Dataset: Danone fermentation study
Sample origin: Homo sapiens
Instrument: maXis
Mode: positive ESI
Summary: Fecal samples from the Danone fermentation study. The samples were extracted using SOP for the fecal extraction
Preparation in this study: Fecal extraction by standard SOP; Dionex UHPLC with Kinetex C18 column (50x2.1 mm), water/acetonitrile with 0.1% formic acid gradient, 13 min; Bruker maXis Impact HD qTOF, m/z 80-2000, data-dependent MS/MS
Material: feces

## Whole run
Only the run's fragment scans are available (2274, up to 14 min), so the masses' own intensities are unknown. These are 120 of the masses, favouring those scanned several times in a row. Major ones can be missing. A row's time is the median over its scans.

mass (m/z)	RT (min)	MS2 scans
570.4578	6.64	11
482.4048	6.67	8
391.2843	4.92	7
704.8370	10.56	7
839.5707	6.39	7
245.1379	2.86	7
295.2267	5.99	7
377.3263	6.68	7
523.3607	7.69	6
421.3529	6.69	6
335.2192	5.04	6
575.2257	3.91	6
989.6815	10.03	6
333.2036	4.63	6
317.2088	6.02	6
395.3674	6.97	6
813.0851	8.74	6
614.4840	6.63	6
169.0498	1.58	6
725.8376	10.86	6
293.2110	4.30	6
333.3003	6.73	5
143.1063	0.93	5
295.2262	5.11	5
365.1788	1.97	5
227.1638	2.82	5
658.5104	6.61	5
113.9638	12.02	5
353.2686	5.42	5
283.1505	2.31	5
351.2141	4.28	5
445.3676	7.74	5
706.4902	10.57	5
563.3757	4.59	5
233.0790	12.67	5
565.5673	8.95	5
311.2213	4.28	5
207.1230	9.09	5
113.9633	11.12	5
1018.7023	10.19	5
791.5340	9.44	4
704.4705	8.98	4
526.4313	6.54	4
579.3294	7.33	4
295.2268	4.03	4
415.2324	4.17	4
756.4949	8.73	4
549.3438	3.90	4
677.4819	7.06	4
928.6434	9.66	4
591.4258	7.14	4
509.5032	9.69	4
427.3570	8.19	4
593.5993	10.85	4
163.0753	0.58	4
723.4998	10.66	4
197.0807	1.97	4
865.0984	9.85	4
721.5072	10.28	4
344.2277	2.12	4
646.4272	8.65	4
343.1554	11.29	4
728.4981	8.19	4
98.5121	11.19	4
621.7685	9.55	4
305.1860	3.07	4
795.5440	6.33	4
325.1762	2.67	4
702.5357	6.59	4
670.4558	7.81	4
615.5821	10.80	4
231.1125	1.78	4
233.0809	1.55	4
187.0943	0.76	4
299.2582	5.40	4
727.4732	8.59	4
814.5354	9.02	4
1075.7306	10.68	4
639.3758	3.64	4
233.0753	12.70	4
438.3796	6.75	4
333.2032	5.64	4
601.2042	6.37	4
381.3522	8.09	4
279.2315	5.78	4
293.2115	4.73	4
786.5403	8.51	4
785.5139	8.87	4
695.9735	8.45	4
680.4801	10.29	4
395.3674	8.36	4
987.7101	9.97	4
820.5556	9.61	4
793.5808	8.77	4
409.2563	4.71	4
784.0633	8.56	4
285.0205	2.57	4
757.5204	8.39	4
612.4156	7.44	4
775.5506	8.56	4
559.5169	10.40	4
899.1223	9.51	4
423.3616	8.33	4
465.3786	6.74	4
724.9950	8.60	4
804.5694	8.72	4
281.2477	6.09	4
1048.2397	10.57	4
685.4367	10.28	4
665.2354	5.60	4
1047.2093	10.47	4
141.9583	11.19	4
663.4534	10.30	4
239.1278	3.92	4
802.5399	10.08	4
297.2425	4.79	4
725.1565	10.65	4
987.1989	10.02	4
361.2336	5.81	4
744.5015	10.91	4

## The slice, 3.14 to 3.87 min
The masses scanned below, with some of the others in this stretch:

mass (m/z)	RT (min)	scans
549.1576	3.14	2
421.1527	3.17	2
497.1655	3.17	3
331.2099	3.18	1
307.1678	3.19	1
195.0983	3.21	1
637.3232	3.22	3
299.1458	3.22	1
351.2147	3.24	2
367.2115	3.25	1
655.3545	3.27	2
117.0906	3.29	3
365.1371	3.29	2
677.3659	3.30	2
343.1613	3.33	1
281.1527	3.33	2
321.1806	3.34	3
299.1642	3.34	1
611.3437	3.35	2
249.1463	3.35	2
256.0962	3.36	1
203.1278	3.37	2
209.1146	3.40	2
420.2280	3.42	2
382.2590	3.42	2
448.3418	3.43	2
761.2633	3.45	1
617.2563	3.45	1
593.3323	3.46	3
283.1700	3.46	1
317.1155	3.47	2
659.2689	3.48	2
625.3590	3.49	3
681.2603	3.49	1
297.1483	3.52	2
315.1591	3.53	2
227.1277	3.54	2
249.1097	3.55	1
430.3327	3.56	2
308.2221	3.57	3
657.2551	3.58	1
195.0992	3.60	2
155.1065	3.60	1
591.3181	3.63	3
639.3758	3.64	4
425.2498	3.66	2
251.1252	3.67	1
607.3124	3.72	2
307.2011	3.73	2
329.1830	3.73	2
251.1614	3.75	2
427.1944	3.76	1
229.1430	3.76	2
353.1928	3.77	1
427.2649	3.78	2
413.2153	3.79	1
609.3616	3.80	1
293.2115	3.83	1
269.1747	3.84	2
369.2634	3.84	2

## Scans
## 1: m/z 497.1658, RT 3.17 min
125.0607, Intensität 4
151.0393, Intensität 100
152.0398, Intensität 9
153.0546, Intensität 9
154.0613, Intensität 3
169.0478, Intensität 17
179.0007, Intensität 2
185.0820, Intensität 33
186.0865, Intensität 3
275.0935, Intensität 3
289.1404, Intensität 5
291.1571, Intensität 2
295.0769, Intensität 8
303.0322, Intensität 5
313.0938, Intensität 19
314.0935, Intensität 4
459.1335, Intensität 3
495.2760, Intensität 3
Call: Tentatively COc1cc(C(=O)OCC2OC(Oc3cc(OC)c(OC)c(OC)c3)C(O)C(O)C2O)ccc1O or a related isomer (C23H28O12, [M+H]+). This scan alone may not settle the call.
Peaks: 151.0393 C8H7O3+; 153.0546 C8H9O3+
Structure candidates for C23H28O12 [M+H]+, most likely first: COc1cc(C(=O)OCC2OC(Oc3cc(OC)c(OC)c(OC)c3)C(O)C(O)C2O)ccc1O, p=0.32; something else, p=0.68

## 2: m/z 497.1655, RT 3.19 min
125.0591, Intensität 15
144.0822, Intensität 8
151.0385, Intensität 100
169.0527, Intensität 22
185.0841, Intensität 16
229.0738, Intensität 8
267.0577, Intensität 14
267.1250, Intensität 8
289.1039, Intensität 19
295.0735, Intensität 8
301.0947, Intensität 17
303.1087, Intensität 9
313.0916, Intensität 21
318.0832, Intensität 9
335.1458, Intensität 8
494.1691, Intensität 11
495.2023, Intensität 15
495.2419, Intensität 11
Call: Tentatively COc1cc(C(=O)OCC2OC(Oc3cc(OC)c(OC)c(OC)c3)C(O)C(O)C2O)ccc1O or a related isomer (C23H28O12, [M+H]+). This scan alone may not settle the call.
Peaks: 125.0591 C7H9O2+; 151.0385 C8H7O3+; 313.0916 C14H17O8+ (loss of C9H12O4)
Structure candidates for C23H28O12 [M+H]+, most likely first: COc1cc(C(=O)OCC2OC(Oc3cc(OC)c(OC)c(OC)c3)C(O)C(O)C2O)ccc1O, p=0.32; something else, p=0.68

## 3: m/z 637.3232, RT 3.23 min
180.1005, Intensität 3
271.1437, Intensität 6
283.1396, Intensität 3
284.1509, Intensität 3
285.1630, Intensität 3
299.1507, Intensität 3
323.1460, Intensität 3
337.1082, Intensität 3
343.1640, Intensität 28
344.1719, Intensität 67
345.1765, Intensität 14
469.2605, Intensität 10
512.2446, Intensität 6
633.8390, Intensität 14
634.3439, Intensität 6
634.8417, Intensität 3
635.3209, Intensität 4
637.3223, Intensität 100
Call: Tentative formulas, best first: C34H45N4O8+, score 0.11.

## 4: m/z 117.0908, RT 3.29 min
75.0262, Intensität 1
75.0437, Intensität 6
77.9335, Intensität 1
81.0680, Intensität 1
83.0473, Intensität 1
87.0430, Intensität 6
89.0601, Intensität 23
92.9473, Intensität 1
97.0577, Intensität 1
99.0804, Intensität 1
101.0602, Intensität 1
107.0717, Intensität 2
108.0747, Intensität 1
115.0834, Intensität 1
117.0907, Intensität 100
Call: C6H13O2+; most likely C6H12O2 as [M+H]+. No structure assigned. This scan alone may not settle the call.
Peaks: 75.0437 C3H7O2+ (loss of C3H6); 87.0430 C4H7O2+ (loss of C2H6); 89.0601 C4H9O2+ (loss of C2H4); 117.0907 C6H13O2+ (precursor)
Structure candidates for C6H12O2 [M+H]+, most likely first: Butyl acetate, CCCCOC(C)=O, p=0.32; ethyl butanoate, CCCC(=O)OCC, p=0.04; something else, p=0.64

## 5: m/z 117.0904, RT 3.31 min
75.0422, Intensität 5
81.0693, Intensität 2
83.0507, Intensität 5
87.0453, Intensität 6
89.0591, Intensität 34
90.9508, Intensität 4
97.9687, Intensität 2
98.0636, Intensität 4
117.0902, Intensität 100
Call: C6H13O2+; most likely C6H12O2 as [M+H]+. No structure assigned. This scan alone may not settle the call.
Peaks: 81.0693 C6H9+ (loss of 2 H2O); 89.0591 C4H9O2+ (loss of C2H4); 117.0902 C6H13O2+ (precursor)
Structure candidates for C6H12O2 [M+H]+, most likely first: Butyl acetate, CCCCOC(C)=O, p=0.34; ethyl butanoate, CCCC(=O)OCC, p=0.17; Ethyl isobutyrate, CCOC(=O)C(C)C, p=0.09; something else, p=0.40

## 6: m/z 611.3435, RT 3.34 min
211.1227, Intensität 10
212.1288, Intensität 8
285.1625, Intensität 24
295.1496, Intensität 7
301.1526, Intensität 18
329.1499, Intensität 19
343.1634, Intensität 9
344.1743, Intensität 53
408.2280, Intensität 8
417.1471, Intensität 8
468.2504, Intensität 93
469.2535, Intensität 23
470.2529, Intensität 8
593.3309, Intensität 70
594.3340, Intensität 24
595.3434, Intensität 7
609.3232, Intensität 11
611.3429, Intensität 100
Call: C33H47N4O7+; most likely C33H46N4O7 as [M+H]+. No structure assigned. Class: Tetrapyrroles and derivatives.
Peaks: 211.1227 C14H15N2+; 285.1625 C22H21+; 295.1496 C11H23N2O7+; 301.1526 C14H23NO6+•; 329.1499 C18H21N2O4+; 343.1634 C19H23N2O4+; 344.1743 C22H22N3O+; 408.2280 C24H30N3O3+; 593.3309 C33H45N4O6+ (loss of H2O); 611.3429 C33H47N4O7+ (precursor)
Structure candidates for C33H46N4O7 [M+H]+, most likely first: CCC1C(C=C2NC(Cc3[nH]c(CC4NC(=O)C(C(C)O)=C4C)c(C)c3CCC(=O)O)=C(CCC(=O)O)C2C)NC(=O)C1C, p=0.06; CC=C1C(O)NC(Cc2[nH]c(C=c3[nH]c(=C(O)C4NC(=O)C(C)C4CC)c(C)c3CCC(=O)O)c(CCC(=O)O)c2C)C1C, p=0.06; something else, p=0.88

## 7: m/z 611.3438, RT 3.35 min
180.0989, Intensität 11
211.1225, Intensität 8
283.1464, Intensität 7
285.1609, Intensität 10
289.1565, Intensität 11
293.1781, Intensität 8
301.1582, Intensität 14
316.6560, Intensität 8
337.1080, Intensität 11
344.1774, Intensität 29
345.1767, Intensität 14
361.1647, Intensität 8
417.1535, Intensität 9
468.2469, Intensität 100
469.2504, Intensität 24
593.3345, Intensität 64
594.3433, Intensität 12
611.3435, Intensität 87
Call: Tentative composition C33H47N4O7+.
Peaks: 211.1225 C14H15N2+; 283.1464 C22H19+; 289.1565 C19H19N3+•; 301.1582 C22H21O+; 337.1080 C20H17O5+; 344.1774 C24H24O2+•; 345.1767 C14H25N4O6+; 468.2469 C26H34N3O5+ (loss of C7H13NO2); 593.3345 C33H45N4O6+ (loss of H2O); 611.3435 C33H47N4O7+ (precursor)
Structure candidates for C33H46N4O7 [M+H]+, most likely first: CCC1C(C=C2NC(Cc3[nH]c(CC4NC(=O)C(C(C)O)=C4C)c(C)c3CCC(=O)O)=C(CCC(=O)O)C2C)NC(=O)C1C, p=0.20; something else, p=0.80

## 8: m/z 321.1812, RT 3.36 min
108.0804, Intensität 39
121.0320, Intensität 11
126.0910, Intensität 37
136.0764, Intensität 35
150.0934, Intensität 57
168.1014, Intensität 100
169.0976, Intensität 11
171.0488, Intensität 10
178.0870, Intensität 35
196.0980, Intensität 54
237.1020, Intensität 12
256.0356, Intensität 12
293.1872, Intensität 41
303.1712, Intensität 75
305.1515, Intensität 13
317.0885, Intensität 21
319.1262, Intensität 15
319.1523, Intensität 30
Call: Ion formula C17H25N2O4+; adduct and structure open. This scan alone may not settle the call.

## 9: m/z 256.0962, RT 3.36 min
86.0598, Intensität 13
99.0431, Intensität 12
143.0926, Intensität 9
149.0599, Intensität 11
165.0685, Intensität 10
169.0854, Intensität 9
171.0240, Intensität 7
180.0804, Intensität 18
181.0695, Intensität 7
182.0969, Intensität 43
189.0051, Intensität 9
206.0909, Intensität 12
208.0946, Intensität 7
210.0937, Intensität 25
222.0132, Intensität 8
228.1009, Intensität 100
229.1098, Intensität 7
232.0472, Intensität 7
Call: Ion formula C15H14NO3+; adduct and structure open.
Peaks: 86.0598 C4H8NO+ (loss of C11H6O2); 99.0431 C5H7O2+ (loss of C10H7NO); 149.0599 C9H9O2+ (loss of C6H5NO); 180.0804 C13H10N+ (loss of C2H4O3); 182.0969 C13H12N+ (loss of C2H2O3); 228.1009 C14H14NO2+ (loss of CO)

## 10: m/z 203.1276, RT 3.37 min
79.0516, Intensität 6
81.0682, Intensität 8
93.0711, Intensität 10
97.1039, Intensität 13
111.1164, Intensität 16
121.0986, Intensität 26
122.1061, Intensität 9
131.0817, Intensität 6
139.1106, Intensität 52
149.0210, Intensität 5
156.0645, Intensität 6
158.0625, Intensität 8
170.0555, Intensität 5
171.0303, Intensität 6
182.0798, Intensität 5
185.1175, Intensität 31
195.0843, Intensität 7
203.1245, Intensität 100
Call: Mass differences fit H2O to 185.1175, CH2O2 + H2O to 139.1106. By mass alone: 111.1164 C8H15+.

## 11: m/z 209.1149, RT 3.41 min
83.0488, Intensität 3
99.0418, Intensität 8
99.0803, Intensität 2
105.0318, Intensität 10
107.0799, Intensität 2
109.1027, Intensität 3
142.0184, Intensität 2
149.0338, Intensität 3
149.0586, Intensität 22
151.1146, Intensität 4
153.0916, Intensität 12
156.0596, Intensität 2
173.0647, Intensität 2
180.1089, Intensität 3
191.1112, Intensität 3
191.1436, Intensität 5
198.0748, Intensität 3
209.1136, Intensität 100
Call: Tentative composition C10H18NaO3+. This scan alone may not settle the call.

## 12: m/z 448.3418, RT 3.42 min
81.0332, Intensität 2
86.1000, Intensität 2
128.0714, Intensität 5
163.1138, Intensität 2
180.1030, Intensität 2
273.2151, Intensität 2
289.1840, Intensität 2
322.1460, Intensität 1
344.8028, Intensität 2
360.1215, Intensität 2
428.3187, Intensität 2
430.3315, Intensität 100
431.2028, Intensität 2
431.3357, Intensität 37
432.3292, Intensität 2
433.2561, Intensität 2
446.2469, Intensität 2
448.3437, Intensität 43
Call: Ion formula C27H46NO4+; adduct and structure open. This scan alone may not settle the call.
Peaks: 128.0714 C6H10NO2+; 430.3315 C27H44NO3+ (loss of H2O); 448.3437 C27H46NO4+ (precursor)

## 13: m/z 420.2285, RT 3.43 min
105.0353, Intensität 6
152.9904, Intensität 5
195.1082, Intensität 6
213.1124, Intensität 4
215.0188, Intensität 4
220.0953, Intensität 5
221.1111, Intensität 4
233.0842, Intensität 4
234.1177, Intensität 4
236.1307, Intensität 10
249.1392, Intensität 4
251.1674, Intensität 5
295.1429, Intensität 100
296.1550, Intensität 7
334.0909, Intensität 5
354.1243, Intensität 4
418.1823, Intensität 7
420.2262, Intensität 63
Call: C25H30N3O3+; most likely C25H29N3O3 as [M+H]+. No structure assigned.
Peaks: 249.1392 C17H17N2+ (loss of C8H13NO3); 295.1429 C18H19N2O2+ (loss of C7H11NO); 420.2262 C25H30N3O3+ (precursor)

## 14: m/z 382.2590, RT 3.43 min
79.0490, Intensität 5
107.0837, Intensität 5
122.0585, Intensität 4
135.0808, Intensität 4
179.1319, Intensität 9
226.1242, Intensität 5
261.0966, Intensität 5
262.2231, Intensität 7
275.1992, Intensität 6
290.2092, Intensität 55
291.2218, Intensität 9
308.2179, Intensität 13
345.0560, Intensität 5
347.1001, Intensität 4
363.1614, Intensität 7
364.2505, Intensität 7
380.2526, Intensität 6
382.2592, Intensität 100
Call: Tentative composition C21H36NO5+.
Peaks: 135.0808 C9H11O+; 275.1992 C18H27O2+ (loss of C3H9NO3); 382.2592 C21H36NO5+ (precursor)

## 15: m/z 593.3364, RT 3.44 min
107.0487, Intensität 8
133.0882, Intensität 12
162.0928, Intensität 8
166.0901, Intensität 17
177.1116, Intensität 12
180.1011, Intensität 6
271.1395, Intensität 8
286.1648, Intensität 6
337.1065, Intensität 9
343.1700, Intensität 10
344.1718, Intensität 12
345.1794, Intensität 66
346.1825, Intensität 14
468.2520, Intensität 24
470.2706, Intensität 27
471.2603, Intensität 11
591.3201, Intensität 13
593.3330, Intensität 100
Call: C33H45N4O6+; most likely C33H44N4O6 as [M+H]+. No structure assigned. Class: Tetrapyrroles and derivatives. This scan alone may not settle the call.
Peaks: 107.0487 C7H7O+; 180.1011 C10H14NO2+; 271.1395 C11H19N4O4+; 286.1648 C14H24NO5+; 337.1065 C20H17O5+; 343.1700 C24H23O2+; 344.1718 C19H24N2O4+•; 345.1794 C19H25N2O4+; 468.2520 C31H34NO3+; 471.2603 C25H35N4O5+ (loss of C8H10O); 593.3330 C33H45N4O6+ (precursor)
Structure candidates for C33H44N4O6 [M+H]+, most likely first: CCC1=C(C)C(=O)NC1CC1=NC(=Cc2[nH]c(CC3NC(=O)C(CC)C3C)c(C)c2CCC(=O)O)C(CCC(=O)O)=C1C (in silico), p=0.10; CCC=C(C)C(Cc1[nH]c(C=C2N=C(CC3NC(=O)C(C)=C3CC)C(C)=C2CCC(=O)O)c(CCC(=O)O)c1C)NC=O, p=0.03; something else, p=0.87

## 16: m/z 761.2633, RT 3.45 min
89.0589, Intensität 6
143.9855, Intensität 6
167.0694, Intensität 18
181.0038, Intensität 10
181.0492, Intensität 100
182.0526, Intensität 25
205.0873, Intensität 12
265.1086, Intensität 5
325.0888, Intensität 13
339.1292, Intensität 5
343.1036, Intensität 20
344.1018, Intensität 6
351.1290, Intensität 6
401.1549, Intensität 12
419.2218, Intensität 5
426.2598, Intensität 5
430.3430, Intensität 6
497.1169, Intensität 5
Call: C37H45O17+; most likely C37H44O17 as [M+H]+. No structure assigned. This scan alone may not settle the call.
Peaks: 89.0589 C4H9O2+; 167.0694 C9H11O3+; 181.0492 C9H9O4+; 339.1292 C13H23O10+; 351.1290 C14H23O10+; 419.2218 C27H31O4+
Structure candidates for C37H44O17 [M+H]+, most likely first: COc1cc(C(=O)OCC2OC(Oc3c(OC)cc(C4OCC5C(c6cc(OC)c(O)c(OC)c6)OCC45)cc3OC)C(O)C(O)C2O)cc(OC)c1O (in silico), p=0.17; something else, p=0.83

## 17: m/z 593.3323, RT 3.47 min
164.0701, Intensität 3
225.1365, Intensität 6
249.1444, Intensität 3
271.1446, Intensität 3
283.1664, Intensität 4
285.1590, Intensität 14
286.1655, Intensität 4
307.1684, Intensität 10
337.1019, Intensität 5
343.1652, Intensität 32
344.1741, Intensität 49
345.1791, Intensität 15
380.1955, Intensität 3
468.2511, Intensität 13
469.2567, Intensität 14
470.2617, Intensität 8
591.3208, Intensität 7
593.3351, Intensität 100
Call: C33H45N4O6+; most likely C33H44N4O6 as [M+H]+. No structure assigned. Class: Tetrapyrroles and derivatives.
Peaks: 164.0701 C9H10NO2+; 225.1365 C12H19NO3+•; 249.1444 C10H21N2O5+; 271.1446 C16H19N2O2+; 285.1590 C17H21N2O2+; 286.1655 C14H24NO5+; 307.1684 C21H23O2+; 343.1652 C19H23N2O4+; 344.1741 C22H22N3O+; 380.1955 C22H26N3O3+; 468.2511 C31H34NO3+; 469.2567 C28H37O6+ (loss of C5H8N4); 593.3351 C33H45N4O6+ (precursor)
Structure candidates for C33H44N4O6 [M+H]+, most likely first: CCC1=C(C)C(=O)NC1CC1=NC(=Cc2[nH]c(CC3NC(=O)C(CC)C3C)c(C)c2CCC(=O)O)C(CCC(=O)O)=C1C (in silico), p=0.12; CCC=C(C)C(Cc1[nH]c(C=C2N=C(CC3NC(=O)C(C)=C3CC)C(C)=C2CCC(=O)O)c(CCC(=O)O)c1C)NC=O, p=0.04; something else, p=0.84

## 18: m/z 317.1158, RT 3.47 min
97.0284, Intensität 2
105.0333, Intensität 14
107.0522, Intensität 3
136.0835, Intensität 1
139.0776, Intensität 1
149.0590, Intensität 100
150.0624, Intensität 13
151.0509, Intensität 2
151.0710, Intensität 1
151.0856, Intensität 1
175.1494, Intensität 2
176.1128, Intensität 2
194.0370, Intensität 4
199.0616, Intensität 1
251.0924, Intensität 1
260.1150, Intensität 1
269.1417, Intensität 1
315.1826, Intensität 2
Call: C15H22ClO5+; most likely C15H21ClO5 as [M+H]+. No structure assigned. This scan alone may not settle the call.
Peaks: 105.0333 C7H5O+; 149.0590 C9H9O2+ (loss of C6H13ClO3)
Structure candidates for C15H21ClO5 [M+H]+, most likely first: 2-[2-[2-(2-chloroethoxy)ethoxy]ethoxy]ethyl benzoate, O=C(OCCOCCOCCOCCCl)c1ccccc1 (in silico), p=0.10; something else, p=0.90

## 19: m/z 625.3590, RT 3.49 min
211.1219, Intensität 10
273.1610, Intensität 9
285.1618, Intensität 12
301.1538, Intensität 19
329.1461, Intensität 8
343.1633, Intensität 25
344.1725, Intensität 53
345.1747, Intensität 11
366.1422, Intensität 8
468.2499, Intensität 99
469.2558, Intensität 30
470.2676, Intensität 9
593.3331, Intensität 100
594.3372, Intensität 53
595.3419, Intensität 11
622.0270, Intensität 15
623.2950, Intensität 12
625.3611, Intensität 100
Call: C34H49N4O7+; most likely C34H48N4O7 as [M+H]+. No structure assigned.
Peaks: 211.1219 C14H15N2+; 301.1538 C17H21N2O3+; 343.1633 C19H23N2O4+; 344.1725 C19H24N2O4+•; 470.2676 C31H36NO3+; 593.3331 C33H45N4O6+ (loss of CH4O); 594.3372 C33H46N4O6+•; 625.3611 C34H49N4O7+ (precursor)

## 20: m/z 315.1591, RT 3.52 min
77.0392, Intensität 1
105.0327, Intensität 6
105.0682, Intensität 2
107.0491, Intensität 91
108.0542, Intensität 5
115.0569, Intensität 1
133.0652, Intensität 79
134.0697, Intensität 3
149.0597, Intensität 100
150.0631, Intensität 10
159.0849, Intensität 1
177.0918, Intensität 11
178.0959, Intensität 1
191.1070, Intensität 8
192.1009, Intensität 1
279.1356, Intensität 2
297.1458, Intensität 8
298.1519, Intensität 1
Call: Likely Platyphyllonol, O=C(CCc1ccc(O)cc1)CC(O)CCc1ccc(O)cc1 or a close isomer (C19H22O4, [M+H]+). Class: Diarylheptanoids.
Peaks: 105.0327 C7H5O+; 107.0491 C7H7O+; 133.0652 C9H9O+ (loss of C10H14O3); 149.0597 C9H9O2+ (loss of C10H14O2); 191.1070 C12H15O2+ (loss of C7H8O2)
Structure candidates for C19H22O4 [M+H]+, most likely first: Platyphyllonol, O=C(CCc1ccc(O)cc1)CC(O)CCc1ccc(O)cc1, p=0.36; something else, p=0.64

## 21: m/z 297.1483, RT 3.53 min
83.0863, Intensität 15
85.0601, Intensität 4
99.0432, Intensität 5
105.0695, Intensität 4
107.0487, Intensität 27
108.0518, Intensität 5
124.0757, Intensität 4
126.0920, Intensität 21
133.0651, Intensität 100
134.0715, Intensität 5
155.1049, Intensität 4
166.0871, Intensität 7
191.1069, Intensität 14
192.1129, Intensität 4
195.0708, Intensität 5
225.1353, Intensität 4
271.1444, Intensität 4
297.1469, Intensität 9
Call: Elutes with scan 20, and the two masses fit one molecule, C19H22O4, as [M+H]+ there and [M+H-H2O]+ here. That would make the ion C19H21O3+.
Peaks: 83.0863 C6H11+; 99.0432 C5H7O2+ (loss of C14H14O); 107.0487 C7H7O+ (loss of C12H14O2); 133.0651 C9H9O+ (loss of C10H12O2); 191.1069 C12H15O2+ (loss of C7H6O); 297.1469 C19H21O3+ (precursor)

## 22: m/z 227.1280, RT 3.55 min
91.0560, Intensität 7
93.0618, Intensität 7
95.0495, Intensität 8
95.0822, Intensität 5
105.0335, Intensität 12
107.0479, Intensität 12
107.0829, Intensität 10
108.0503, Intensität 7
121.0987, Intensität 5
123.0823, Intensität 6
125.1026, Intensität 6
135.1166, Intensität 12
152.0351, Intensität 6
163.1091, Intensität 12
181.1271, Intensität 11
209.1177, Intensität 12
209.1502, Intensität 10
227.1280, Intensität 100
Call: Ion formula C12H19O4+; adduct and structure open.

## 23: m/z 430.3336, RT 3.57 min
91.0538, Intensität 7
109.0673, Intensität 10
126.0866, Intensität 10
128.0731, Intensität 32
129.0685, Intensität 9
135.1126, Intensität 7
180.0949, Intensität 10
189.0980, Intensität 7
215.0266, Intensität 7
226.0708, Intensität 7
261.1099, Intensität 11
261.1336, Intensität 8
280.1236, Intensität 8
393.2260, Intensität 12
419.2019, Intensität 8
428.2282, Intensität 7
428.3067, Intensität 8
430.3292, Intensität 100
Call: Tentative composition C27H44NO3+. This scan alone may not settle the call.

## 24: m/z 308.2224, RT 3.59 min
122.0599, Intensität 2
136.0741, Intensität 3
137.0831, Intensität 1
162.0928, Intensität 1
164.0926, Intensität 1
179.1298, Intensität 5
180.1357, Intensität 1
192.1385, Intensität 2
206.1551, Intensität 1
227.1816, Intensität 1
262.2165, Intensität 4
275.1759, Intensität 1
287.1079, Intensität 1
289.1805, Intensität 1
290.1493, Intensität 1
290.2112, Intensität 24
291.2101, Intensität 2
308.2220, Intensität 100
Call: C18H30NO3+; most likely C18H29NO3 as [M+H]+. No structure assigned. This scan alone may not settle the call.
Peaks: 122.0599 C7H8NO+ (loss of C11H22O2); 179.1298 C11H17NO+•; 192.1385 C12H18NO+ (loss of C6H12O2); 262.2165 C17H28NO+ (loss of CH2O2); 290.2112 C18H28NO2+ (loss of H2O); 308.2220 C18H30NO3+ (precursor)
Structure candidates for C18H29NO3 [M+H]+, most likely first: O=C(O)CC1(CN2CC3(CCCCC3)CC2=O)CCCCC1, p=0.34; something else, p=0.66

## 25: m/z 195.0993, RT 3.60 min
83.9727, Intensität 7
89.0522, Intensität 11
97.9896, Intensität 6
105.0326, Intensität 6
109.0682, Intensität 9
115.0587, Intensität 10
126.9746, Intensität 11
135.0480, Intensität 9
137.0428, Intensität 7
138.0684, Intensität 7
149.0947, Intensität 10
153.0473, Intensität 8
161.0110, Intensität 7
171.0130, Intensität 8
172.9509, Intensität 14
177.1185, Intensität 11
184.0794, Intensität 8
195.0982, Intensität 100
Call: Tentative composition C9H16NaO3+. This scan alone may not settle the call.

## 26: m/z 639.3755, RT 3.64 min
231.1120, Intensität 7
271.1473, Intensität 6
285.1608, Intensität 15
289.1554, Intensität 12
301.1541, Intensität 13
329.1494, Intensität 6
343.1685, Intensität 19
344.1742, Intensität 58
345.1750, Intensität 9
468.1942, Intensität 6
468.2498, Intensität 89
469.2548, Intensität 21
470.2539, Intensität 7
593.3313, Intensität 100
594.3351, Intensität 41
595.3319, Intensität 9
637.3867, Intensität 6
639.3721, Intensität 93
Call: C35H51N4O7+; most likely C35H50N4O7 as [M+H]+. No structure assigned. Class: Tetrapyrroles and derivatives.
Peaks: 231.1120 C13H15N2O2+; 271.1473 C21H19+; 289.1554 C16H21N2O3+; 301.1541 C17H21N2O3+; 329.1494 C18H21N2O4+; 343.1685 C24H23O2+; 344.1742 C22H22N3O+; 593.3313 C33H45N4O6+ (loss of C2H6O); 639.3721 C35H51N4O7+ (precursor)

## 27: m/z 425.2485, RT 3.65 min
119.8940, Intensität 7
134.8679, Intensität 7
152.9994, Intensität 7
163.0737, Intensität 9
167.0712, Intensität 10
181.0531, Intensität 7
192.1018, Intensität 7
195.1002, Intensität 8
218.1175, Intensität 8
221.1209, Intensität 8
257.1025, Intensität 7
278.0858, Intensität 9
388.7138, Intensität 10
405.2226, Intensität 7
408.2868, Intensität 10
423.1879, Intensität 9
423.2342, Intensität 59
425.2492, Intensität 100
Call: No annotation.

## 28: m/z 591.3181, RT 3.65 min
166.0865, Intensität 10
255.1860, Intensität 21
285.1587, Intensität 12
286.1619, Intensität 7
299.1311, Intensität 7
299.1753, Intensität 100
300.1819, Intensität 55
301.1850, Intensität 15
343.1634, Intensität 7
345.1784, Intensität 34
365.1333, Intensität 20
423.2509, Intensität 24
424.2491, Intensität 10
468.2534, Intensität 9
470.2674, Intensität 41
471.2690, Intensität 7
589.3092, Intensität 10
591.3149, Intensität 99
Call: Tentative composition C33H43N4O6+. Class: Tetrapyrroles and derivatives.
Peaks: 166.0865 C9H12NO2+; 255.1860 C17H23N2+; 285.1587 C17H21N2O2+; 299.1753 C18H23N2O2+; 300.1819 C18H24N2O2+•; 343.1634 C19H23N2O4+; 424.2491 C26H34NO4+ (loss of C7H9N3O2); 468.2534 C31H34NO3+ (loss of C2H9N3O3); 470.2674 C31H36NO3+ (loss of C2H7N3O3); 591.3149 C33H43N4O6+ (precursor)

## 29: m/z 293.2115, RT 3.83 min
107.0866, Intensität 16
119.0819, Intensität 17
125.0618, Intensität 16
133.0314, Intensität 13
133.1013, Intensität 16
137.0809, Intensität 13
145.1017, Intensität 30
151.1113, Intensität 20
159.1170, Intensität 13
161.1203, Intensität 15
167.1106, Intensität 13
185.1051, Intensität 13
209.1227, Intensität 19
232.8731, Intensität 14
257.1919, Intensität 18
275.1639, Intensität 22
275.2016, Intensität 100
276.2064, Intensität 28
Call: Mass differences fit H2O to 275.2016. By mass alone: 159.1170 C12H15+, 151.1113 C10H15O+, 133.1013 C10H13+.

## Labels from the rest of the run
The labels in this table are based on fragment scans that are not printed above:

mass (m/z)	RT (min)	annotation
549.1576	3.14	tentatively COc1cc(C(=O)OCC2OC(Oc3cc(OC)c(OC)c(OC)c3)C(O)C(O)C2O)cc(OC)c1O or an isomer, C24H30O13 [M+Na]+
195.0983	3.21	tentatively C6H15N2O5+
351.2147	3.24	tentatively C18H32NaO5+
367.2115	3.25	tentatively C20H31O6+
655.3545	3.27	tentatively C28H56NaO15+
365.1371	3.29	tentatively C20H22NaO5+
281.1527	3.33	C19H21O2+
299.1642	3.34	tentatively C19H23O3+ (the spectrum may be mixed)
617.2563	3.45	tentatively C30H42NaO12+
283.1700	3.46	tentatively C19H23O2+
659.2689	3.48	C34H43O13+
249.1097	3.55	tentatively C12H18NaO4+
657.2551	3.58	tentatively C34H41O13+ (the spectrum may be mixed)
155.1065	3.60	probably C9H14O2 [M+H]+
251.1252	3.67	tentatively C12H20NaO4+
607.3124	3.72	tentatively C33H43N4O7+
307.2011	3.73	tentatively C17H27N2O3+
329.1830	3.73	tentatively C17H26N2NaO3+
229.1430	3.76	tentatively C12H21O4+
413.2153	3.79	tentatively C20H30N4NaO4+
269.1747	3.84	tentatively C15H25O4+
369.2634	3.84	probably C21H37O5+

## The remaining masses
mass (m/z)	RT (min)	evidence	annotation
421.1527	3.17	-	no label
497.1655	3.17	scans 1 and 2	tentatively COc1cc(C(=O)OCC2OC(Oc3cc(OC)c(OC)c(OC)c3)C(O)C(O)C2O)ccc1O or an isomer, C23H28O12 [M+H]+
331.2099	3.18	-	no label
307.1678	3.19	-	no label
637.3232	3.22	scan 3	no label
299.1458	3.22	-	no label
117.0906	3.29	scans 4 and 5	probably C6H12O2 [M+H]+
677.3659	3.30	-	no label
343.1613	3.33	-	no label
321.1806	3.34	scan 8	probably C17H25N2O4+
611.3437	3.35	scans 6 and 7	probably C33H46N4O7 [M+H]+
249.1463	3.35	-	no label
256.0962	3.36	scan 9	C15H14NO3+
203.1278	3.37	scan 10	no label
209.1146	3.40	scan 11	tentatively C10H18NaO3+
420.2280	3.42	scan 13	probably C25H29N3O3 [M+H]+
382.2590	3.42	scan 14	tentatively C21H36NO5+
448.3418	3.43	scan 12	probably C27H46NO4+
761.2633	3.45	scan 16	probably C37H44O17 [M+H]+
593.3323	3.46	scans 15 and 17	probably C33H44N4O6 [M+H]+
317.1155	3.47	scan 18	probably C15H21ClO5 [M+H]+
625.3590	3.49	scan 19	probably C34H48N4O7 [M+H]+
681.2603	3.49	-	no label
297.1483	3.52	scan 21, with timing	probably [M+H-H2O]+ of the molecule that gives 315.1591 (likely Platyphyllonol or an isomer)
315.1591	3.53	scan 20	likely Platyphyllonol or an isomer, C19H22O4 [M+H]+
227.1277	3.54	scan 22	probably C12H19O4+
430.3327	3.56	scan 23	tentatively C27H44NO3+
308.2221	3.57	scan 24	probably C18H29NO3 [M+H]+
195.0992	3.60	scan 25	tentatively C9H16NaO3+
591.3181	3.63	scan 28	tentatively C33H43N4O6+
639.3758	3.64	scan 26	probably C35H50N4O7 [M+H]+
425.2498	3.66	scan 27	no label
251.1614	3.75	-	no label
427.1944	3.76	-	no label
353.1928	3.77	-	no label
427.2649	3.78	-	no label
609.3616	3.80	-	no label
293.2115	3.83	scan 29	no label

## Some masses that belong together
- At 3.53 min, 2 masses probably come from one molecule, likely Platyphyllonol or an isomer (C19H22O4): 315.1591 [M+H]+ and 297.1483 [M+H-H2O]+.